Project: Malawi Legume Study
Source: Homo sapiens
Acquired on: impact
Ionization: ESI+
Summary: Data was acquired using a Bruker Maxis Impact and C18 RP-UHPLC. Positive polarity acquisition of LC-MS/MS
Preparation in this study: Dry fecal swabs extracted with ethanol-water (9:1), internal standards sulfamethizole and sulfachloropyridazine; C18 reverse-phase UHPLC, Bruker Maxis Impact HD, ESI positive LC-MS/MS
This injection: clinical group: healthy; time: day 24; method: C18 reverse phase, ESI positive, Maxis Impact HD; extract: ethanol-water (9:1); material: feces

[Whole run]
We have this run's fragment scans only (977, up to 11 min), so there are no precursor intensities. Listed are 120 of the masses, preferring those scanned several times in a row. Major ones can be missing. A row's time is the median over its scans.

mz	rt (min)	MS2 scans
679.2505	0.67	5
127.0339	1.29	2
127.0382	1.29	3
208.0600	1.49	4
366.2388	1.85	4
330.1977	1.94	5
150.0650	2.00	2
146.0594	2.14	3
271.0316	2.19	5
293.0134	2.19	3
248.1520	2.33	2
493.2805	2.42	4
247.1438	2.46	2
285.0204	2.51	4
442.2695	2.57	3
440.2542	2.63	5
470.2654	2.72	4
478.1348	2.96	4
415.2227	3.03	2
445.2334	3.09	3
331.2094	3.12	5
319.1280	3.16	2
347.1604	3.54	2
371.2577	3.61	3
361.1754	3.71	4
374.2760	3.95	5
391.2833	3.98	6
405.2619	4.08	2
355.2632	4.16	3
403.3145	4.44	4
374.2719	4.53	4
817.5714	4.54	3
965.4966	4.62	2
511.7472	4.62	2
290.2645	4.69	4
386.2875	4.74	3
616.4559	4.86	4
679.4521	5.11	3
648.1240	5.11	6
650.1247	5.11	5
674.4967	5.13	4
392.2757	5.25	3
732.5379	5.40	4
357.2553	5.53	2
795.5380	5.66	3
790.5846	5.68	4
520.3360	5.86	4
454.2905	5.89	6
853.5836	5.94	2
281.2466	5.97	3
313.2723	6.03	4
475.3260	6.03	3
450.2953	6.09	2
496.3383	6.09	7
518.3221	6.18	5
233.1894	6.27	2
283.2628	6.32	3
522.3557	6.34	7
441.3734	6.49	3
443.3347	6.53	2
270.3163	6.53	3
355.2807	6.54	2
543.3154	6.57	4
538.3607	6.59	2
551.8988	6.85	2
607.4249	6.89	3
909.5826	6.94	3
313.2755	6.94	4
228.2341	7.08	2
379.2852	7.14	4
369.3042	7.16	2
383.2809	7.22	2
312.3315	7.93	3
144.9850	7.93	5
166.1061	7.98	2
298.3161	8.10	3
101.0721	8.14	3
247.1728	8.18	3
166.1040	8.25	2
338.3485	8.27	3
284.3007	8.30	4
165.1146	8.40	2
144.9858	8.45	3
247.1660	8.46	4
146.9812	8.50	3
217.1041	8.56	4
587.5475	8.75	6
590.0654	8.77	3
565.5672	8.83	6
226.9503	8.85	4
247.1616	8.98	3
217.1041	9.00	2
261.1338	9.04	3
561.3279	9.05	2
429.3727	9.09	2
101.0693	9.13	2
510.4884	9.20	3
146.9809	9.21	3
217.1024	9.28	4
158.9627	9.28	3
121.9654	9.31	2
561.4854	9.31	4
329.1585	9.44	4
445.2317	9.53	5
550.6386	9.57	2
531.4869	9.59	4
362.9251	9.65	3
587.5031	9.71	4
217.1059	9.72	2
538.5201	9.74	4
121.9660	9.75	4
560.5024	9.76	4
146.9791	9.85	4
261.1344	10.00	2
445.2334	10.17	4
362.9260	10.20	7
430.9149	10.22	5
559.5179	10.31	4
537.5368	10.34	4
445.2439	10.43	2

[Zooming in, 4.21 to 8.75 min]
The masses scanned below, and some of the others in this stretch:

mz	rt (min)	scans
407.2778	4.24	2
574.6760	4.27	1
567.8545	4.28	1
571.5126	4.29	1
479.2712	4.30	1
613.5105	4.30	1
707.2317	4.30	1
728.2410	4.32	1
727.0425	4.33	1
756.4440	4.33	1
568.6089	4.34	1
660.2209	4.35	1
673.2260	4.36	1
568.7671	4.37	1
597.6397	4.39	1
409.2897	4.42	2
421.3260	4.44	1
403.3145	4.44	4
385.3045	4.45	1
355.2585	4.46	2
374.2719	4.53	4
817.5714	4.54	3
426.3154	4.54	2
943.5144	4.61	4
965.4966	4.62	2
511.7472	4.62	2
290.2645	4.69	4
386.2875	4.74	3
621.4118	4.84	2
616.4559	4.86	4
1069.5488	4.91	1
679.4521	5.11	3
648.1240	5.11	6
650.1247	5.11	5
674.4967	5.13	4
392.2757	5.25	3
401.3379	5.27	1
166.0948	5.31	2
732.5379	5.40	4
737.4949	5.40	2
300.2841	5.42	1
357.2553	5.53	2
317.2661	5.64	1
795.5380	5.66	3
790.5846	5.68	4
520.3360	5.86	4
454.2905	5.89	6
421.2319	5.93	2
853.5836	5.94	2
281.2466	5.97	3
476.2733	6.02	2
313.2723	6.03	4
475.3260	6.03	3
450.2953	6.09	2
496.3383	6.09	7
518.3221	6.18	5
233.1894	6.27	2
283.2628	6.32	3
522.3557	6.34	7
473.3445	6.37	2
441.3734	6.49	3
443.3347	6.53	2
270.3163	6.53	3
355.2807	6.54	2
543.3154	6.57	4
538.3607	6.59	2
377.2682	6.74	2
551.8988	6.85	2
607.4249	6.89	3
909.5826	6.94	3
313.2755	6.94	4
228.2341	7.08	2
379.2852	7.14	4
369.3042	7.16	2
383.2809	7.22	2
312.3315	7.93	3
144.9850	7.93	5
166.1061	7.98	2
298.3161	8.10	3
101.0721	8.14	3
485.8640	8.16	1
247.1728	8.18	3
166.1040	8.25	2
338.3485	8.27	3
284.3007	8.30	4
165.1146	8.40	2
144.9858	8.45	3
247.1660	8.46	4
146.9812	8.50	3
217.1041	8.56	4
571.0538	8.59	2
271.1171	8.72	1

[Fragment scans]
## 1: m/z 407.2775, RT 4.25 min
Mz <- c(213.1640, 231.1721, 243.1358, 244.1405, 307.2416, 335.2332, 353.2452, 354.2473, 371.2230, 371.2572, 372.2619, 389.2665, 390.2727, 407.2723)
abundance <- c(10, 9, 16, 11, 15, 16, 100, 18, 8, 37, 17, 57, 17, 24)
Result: Composition C24H39O5+; not identified further. This scan alone may not settle the call.
Peak formulas, by exact mass: 389.2665 C24H37O4+ | 371.2572 C24H35O3+ | 353.2452 C24H33O2+ | 307.2416 C23H31+ | 213.1640 C16H21+

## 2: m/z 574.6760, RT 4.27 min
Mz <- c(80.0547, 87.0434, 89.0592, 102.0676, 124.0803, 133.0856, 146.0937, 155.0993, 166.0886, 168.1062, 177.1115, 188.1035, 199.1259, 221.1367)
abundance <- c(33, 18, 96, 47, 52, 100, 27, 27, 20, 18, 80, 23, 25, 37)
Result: By mass alone: 89.0592 C4H9O2+, 87.0434 C4H7O2+. Often a marker: 89.0592 (polyethylene glycol unit); isomers are possible. No confident formula. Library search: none.

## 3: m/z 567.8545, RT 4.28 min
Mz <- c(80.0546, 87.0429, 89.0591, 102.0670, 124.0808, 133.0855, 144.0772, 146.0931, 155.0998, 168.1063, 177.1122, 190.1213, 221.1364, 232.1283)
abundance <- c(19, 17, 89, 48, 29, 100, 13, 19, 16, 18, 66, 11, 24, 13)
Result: By mass alone: 89.0591 C4H9O2+, 87.0429 C4H7O2+. Often a marker: 89.0591 (polyethylene glycol unit); isomers are possible. No confident formula. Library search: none.

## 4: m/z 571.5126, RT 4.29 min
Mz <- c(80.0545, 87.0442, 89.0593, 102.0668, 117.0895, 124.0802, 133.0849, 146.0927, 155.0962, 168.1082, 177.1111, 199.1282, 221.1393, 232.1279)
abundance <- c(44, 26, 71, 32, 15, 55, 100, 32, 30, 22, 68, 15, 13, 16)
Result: By mass alone: 89.0593 C4H9O2+, 87.0442 C4H7O2+. Often a marker: 89.0593 (polyethylene glycol unit); isomers are possible. No confident formula. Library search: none.

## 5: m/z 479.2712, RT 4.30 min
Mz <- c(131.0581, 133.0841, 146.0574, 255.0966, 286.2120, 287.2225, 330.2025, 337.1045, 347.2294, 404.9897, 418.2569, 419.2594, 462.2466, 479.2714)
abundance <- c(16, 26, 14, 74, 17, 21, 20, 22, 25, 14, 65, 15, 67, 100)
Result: Tentative composition C25H39N2O7+. This scan alone may not settle the call.
Peak formulas, by exact mass: 479.2714 precursor | 462.2466 C25H36NO7+ | 418.2569 C24H36NO5+ | 337.1045 C15H17N2O7+ | 287.2225 C16H31O4+ | 255.0966 C11H15N2O5+

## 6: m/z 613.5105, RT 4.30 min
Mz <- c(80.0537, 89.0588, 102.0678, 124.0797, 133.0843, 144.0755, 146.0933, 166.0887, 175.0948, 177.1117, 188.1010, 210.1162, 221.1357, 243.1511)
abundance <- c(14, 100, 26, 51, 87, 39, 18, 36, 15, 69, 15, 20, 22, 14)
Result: By mass alone: 89.0588 C4H9O2+. Often a marker: 89.0588 (polyethylene glycol unit); isomers are possible. No confident formula. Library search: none.

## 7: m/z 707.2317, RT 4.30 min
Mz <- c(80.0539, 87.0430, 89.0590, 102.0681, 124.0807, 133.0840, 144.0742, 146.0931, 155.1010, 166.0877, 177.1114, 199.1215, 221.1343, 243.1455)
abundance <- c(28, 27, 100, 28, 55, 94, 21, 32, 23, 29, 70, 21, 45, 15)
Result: By mass alone: 166.0877 C9H12NO2+, 89.0590 C4H9O2+, 87.0430 C4H7O2+. Often a marker: 89.0590 (polyethylene glycol unit); isomers are possible. No confident formula. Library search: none.

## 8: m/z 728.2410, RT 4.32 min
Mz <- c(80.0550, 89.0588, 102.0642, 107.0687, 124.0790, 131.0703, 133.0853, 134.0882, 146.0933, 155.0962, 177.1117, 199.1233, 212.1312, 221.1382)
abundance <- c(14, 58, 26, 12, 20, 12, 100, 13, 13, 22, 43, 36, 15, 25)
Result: By mass alone: 89.0588 C4H9O2+. Often a marker: 89.0588 (polyethylene glycol unit); isomers are possible. No confident formula. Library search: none.

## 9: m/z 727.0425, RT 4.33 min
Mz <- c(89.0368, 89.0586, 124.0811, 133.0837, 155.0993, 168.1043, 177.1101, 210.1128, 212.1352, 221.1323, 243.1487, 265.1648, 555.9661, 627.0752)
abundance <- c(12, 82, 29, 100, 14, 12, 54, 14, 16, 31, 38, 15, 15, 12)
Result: By mass alone: 89.0586 C4H9O2+. Often a marker: 89.0586 (polyethylene glycol unit); isomers are possible. No confident formula. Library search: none.

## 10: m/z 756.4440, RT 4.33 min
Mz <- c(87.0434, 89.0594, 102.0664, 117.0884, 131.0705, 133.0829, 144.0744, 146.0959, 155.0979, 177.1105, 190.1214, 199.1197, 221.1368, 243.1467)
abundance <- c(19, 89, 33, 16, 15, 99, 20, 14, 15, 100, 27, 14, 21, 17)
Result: By mass alone: 89.0594 C4H9O2+, 87.0434 C4H7O2+. Often a marker: 89.0594 (polyethylene glycol unit); isomers are possible. No confident formula. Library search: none.

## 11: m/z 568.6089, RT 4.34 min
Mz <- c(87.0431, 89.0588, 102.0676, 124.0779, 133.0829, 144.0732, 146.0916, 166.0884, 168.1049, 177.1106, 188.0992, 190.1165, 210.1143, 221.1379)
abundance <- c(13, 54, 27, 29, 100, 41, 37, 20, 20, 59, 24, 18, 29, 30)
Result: By mass alone: 146.0916 C5H12N3O2+, 89.0588 C4H9O2+, 87.0431 C4H7O2+. Often a marker: 89.0588 (polyethylene glycol unit); isomers are possible. No confident formula. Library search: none.

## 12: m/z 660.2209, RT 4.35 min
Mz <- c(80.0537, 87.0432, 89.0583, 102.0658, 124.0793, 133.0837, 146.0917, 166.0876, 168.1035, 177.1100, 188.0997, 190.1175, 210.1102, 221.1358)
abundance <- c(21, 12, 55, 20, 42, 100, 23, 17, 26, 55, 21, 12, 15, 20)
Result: By mass alone: 166.0876 C9H12NO2+, 146.0917 C5H12N3O2+, 87.0432 C4H7O2+. No confident formula. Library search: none.

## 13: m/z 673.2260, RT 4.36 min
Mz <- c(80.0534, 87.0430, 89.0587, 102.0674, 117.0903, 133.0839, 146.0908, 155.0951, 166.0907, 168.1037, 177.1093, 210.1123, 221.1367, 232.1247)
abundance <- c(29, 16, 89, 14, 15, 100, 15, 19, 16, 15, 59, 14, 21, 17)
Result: By mass alone: 89.0587 C4H9O2+, 87.0430 C4H7O2+. Often a marker: 89.0587 (polyethylene glycol unit); isomers are possible. No confident formula. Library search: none.

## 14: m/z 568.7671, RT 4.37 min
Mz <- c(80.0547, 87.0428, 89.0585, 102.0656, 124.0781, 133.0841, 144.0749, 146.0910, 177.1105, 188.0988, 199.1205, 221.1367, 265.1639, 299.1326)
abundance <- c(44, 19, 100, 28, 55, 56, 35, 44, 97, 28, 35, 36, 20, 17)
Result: By mass alone: 89.0585 C4H9O2+. Often a marker: 89.0585 (polyethylene glycol unit); isomers are possible. No confident formula. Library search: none.

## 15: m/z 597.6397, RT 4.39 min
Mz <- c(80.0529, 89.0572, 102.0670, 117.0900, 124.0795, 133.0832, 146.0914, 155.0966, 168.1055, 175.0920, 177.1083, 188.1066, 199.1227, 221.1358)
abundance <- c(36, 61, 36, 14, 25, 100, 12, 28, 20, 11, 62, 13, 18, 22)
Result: By mass alone: 146.0914 C5H12N3O2+. No confident formula. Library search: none.

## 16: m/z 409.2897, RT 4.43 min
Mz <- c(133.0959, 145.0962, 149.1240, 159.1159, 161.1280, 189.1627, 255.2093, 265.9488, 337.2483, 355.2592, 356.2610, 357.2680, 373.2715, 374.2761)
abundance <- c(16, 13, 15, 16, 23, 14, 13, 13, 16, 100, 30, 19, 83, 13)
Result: Losses from the precursor: 3 H2O to 355.2592. By mass alone: 145.0962 C6H13N2O2+, 133.0959 C5H13N2O2+. No confident formula. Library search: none.

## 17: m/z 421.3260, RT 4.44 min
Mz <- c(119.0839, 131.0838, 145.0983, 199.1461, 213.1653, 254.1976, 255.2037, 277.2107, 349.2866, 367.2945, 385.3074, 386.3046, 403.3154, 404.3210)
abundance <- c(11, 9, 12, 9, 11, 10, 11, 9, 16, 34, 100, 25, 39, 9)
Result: Tentative composition C21H45N2O6+. Another ion of the same compound would help confirm this.
Peak formulas, by exact mass: 403.3154 C21H43N2O5+ | 385.3074 C21H41N2O4+ | 367.2945 C21H39N2O3+ | 349.2866 C21H37N2O2+ | 277.2107 C13H29N2O4+ | 213.1653 C16H21+ | 145.0983 C6H13N2O2+

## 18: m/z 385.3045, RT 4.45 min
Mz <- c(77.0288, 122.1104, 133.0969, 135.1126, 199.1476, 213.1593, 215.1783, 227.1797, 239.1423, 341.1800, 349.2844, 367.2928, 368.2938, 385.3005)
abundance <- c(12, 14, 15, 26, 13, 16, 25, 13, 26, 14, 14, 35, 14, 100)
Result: Losses from the precursor: H2O to 367.2928, 2 H2O to 349.2844. By mass alone: 133.0969 C5H13N2O2+. No confident formula. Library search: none.

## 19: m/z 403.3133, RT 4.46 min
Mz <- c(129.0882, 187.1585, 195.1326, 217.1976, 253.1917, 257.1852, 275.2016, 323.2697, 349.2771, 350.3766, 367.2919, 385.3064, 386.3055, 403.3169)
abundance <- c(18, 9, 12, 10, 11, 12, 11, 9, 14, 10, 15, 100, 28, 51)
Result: Tentative composition C21H43N2O5+. This scan alone may not settle the call.
Peak formulas, by exact mass: 403.3169 precursor | 385.3064 C21H41N2O4+ | 323.2697 C19H35N2O2+ | 275.2016 C18H27O2+ | 257.1852 C13H25N2O3+ | 195.1326 C7H19N2O4+

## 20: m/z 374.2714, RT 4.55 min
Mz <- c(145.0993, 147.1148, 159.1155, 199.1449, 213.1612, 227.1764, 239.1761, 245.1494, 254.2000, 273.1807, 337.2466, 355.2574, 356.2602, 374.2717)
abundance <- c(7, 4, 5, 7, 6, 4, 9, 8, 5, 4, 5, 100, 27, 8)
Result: Tentative composition C23H36NO3+. This scan alone may not settle the call. Some main peaks are unassigned, so the spectrum may be mixed.

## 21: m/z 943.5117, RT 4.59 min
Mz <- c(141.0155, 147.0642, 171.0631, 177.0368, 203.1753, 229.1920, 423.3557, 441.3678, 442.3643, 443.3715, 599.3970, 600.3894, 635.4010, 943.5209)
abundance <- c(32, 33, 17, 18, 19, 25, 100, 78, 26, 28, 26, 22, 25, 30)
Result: No confident formula. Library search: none.

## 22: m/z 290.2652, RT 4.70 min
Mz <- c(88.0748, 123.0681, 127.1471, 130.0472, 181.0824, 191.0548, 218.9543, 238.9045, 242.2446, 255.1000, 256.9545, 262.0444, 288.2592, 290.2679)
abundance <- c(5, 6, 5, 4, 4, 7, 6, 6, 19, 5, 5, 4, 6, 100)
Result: By mass alone: 88.0748 C4H10NO+. No confident formula. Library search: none.

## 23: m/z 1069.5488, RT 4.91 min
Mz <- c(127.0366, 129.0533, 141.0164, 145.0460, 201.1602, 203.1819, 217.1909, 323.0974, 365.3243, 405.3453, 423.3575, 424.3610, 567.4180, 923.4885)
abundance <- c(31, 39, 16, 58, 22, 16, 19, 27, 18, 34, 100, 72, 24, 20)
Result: Composition C54H85O21+; not identified further. This scan alone may not settle the call. Some main peaks are unassigned, so the spectrum may be mixed.

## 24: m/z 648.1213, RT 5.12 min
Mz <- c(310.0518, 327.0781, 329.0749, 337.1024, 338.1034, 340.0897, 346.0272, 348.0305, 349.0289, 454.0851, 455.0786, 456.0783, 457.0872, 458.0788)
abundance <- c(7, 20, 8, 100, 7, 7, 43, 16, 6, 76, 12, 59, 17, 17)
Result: Tentative formulas, best first: C28H26NO17+, score 0.41. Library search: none.

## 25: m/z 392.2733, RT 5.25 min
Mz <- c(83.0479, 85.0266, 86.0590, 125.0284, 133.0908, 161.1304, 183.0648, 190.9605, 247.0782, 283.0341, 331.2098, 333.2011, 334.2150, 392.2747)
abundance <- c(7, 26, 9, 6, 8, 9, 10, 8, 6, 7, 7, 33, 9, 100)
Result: Losses from the precursor: C3H9N to 333.2011. By mass alone: 86.0590 C4H8NO+. No confident formula. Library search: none.

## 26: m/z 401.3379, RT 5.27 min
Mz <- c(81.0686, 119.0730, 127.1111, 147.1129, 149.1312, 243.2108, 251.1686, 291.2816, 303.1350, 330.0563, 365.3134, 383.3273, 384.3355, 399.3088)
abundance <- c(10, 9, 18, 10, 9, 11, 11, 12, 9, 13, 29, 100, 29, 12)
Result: Tentative composition C22H45N2O4+.
Peak formulas, by exact mass: 383.3273 C22H43N2O3+ | 291.2816 C19H35N2+ | 147.1129 C6H15N2O2+ | 127.1111 C8H15O+

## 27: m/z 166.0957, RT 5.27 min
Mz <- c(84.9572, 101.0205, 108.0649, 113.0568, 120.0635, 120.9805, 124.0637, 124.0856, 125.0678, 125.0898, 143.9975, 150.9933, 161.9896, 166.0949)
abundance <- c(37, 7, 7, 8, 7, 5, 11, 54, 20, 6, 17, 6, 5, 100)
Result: Losses from the precursor: C2H2O to 124.0856. By mass alone: 108.0649 C3H10NO3+. No confident formula. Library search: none.

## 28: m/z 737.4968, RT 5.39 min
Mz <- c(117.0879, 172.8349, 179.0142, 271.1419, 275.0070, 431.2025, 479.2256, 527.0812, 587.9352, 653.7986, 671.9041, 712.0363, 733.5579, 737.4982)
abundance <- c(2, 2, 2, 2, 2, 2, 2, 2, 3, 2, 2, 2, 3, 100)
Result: Tentative composition C36H74NaO13+. Another ion of the same compound would help confirm this.

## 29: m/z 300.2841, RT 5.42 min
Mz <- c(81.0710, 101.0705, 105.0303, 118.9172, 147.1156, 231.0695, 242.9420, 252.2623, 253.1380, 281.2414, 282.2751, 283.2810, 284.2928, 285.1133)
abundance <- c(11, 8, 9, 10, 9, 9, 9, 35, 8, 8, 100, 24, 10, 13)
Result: Losses from the precursor: H2O to 282.2751. By mass alone: 81.0710 C6H9+. No confident formula. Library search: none.

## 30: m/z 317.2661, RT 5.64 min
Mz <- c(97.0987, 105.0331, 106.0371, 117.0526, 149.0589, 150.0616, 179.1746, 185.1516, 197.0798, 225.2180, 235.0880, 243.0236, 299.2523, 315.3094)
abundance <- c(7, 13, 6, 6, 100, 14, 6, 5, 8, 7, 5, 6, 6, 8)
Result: Tentative composition C18H37O4+. This scan alone may not settle the call.

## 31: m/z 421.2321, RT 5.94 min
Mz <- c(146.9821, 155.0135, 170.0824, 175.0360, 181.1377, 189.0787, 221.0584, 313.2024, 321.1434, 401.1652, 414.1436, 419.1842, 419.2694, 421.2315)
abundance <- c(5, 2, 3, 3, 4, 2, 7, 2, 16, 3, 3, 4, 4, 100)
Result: [M+Na]+ of C18H39O7P; best candidate, uncertain: Tri(butoxyethyl)phosphate, CCCCOCCOP(=O)(OCCOCCCC)OCCOCCCC.

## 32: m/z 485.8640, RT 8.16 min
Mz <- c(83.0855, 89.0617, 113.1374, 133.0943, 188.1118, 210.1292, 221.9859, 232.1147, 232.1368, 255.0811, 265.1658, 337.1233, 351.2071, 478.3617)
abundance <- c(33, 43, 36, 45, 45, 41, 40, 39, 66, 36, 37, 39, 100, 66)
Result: By mass alone: 83.0855 C6H11+. No confident formula. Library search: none.

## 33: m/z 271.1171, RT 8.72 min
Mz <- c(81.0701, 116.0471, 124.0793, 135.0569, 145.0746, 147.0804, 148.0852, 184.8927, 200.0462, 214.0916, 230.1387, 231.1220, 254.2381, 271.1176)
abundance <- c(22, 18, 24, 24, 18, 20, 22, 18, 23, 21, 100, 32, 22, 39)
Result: By mass alone: 81.0701 C6H9+. No confident formula. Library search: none.

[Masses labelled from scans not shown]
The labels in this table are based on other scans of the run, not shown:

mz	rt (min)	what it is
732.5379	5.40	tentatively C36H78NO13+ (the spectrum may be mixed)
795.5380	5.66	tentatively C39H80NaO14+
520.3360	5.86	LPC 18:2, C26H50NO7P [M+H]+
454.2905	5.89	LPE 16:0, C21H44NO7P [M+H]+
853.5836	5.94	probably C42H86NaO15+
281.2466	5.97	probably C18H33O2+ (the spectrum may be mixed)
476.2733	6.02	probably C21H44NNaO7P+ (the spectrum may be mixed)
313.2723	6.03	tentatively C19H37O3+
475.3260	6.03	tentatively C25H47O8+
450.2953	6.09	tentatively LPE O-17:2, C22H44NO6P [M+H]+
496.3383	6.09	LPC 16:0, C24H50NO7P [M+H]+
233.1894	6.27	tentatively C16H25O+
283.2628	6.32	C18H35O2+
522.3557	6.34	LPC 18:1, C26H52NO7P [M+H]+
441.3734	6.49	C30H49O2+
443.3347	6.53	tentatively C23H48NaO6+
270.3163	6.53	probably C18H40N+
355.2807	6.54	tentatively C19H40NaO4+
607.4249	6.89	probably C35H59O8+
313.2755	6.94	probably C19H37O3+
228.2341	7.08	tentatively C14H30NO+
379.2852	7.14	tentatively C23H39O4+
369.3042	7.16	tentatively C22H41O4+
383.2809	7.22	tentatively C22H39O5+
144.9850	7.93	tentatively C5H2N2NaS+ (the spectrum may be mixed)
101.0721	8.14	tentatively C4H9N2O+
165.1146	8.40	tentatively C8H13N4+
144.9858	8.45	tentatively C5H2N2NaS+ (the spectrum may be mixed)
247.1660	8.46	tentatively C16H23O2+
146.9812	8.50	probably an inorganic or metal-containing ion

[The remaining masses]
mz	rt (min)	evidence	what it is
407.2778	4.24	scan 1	probably C24H39O5+
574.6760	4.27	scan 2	unassigned
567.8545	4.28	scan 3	unassigned
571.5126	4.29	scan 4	unassigned
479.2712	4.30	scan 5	tentatively C25H39N2O7+
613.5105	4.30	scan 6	unassigned
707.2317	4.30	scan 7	unassigned
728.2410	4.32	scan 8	unassigned
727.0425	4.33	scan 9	unassigned
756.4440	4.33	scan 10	unassigned
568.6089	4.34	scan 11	unassigned
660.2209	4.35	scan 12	unassigned
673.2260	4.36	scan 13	unassigned
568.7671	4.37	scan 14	unassigned
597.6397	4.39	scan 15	unassigned
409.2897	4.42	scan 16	unassigned
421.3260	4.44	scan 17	tentatively C21H45N2O6+
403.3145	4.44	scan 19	tentatively C21H43N2O5+
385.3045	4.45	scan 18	unassigned
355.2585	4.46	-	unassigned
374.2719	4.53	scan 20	tentatively C23H36NO3+ (the spectrum may be mixed)
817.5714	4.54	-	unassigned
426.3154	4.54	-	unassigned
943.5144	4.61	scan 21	unassigned
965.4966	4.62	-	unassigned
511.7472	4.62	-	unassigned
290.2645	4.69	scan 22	unassigned
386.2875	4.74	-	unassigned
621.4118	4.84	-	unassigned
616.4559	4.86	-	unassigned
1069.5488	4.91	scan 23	probably C54H85O21+ (the spectrum may be mixed)
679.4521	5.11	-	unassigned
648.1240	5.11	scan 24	unassigned
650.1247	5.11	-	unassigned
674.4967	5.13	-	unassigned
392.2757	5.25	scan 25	unassigned
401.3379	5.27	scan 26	tentatively C22H45N2O4+
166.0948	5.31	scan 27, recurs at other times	unassigned (perhaps background, or a peak's tail)
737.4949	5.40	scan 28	tentatively C36H74NaO13+
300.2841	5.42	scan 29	unassigned
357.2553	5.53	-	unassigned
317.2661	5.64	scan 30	tentatively C18H37O4+
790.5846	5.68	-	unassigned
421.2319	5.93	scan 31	tentatively Tri(butoxyethyl)phosphate, C18H39O7P [M+Na]+, usually a lab contaminant
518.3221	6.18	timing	probably [M+Na]+ of the molecule that gives 496.3383 (LPC 16:0)
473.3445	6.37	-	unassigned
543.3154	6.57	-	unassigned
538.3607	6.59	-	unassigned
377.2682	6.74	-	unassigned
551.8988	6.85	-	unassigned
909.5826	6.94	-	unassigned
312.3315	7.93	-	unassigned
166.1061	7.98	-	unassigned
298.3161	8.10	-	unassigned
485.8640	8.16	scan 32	unassigned
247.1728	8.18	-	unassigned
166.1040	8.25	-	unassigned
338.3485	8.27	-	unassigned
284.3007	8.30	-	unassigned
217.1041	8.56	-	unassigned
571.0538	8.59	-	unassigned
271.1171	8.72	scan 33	unassigned

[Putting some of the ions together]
- At 6.09 min, 2 masses probably come from one molecule, LPC 16:0 (C24H50NO7P): 496.3383 [M+H]+ and 518.3221 [M+Na]+.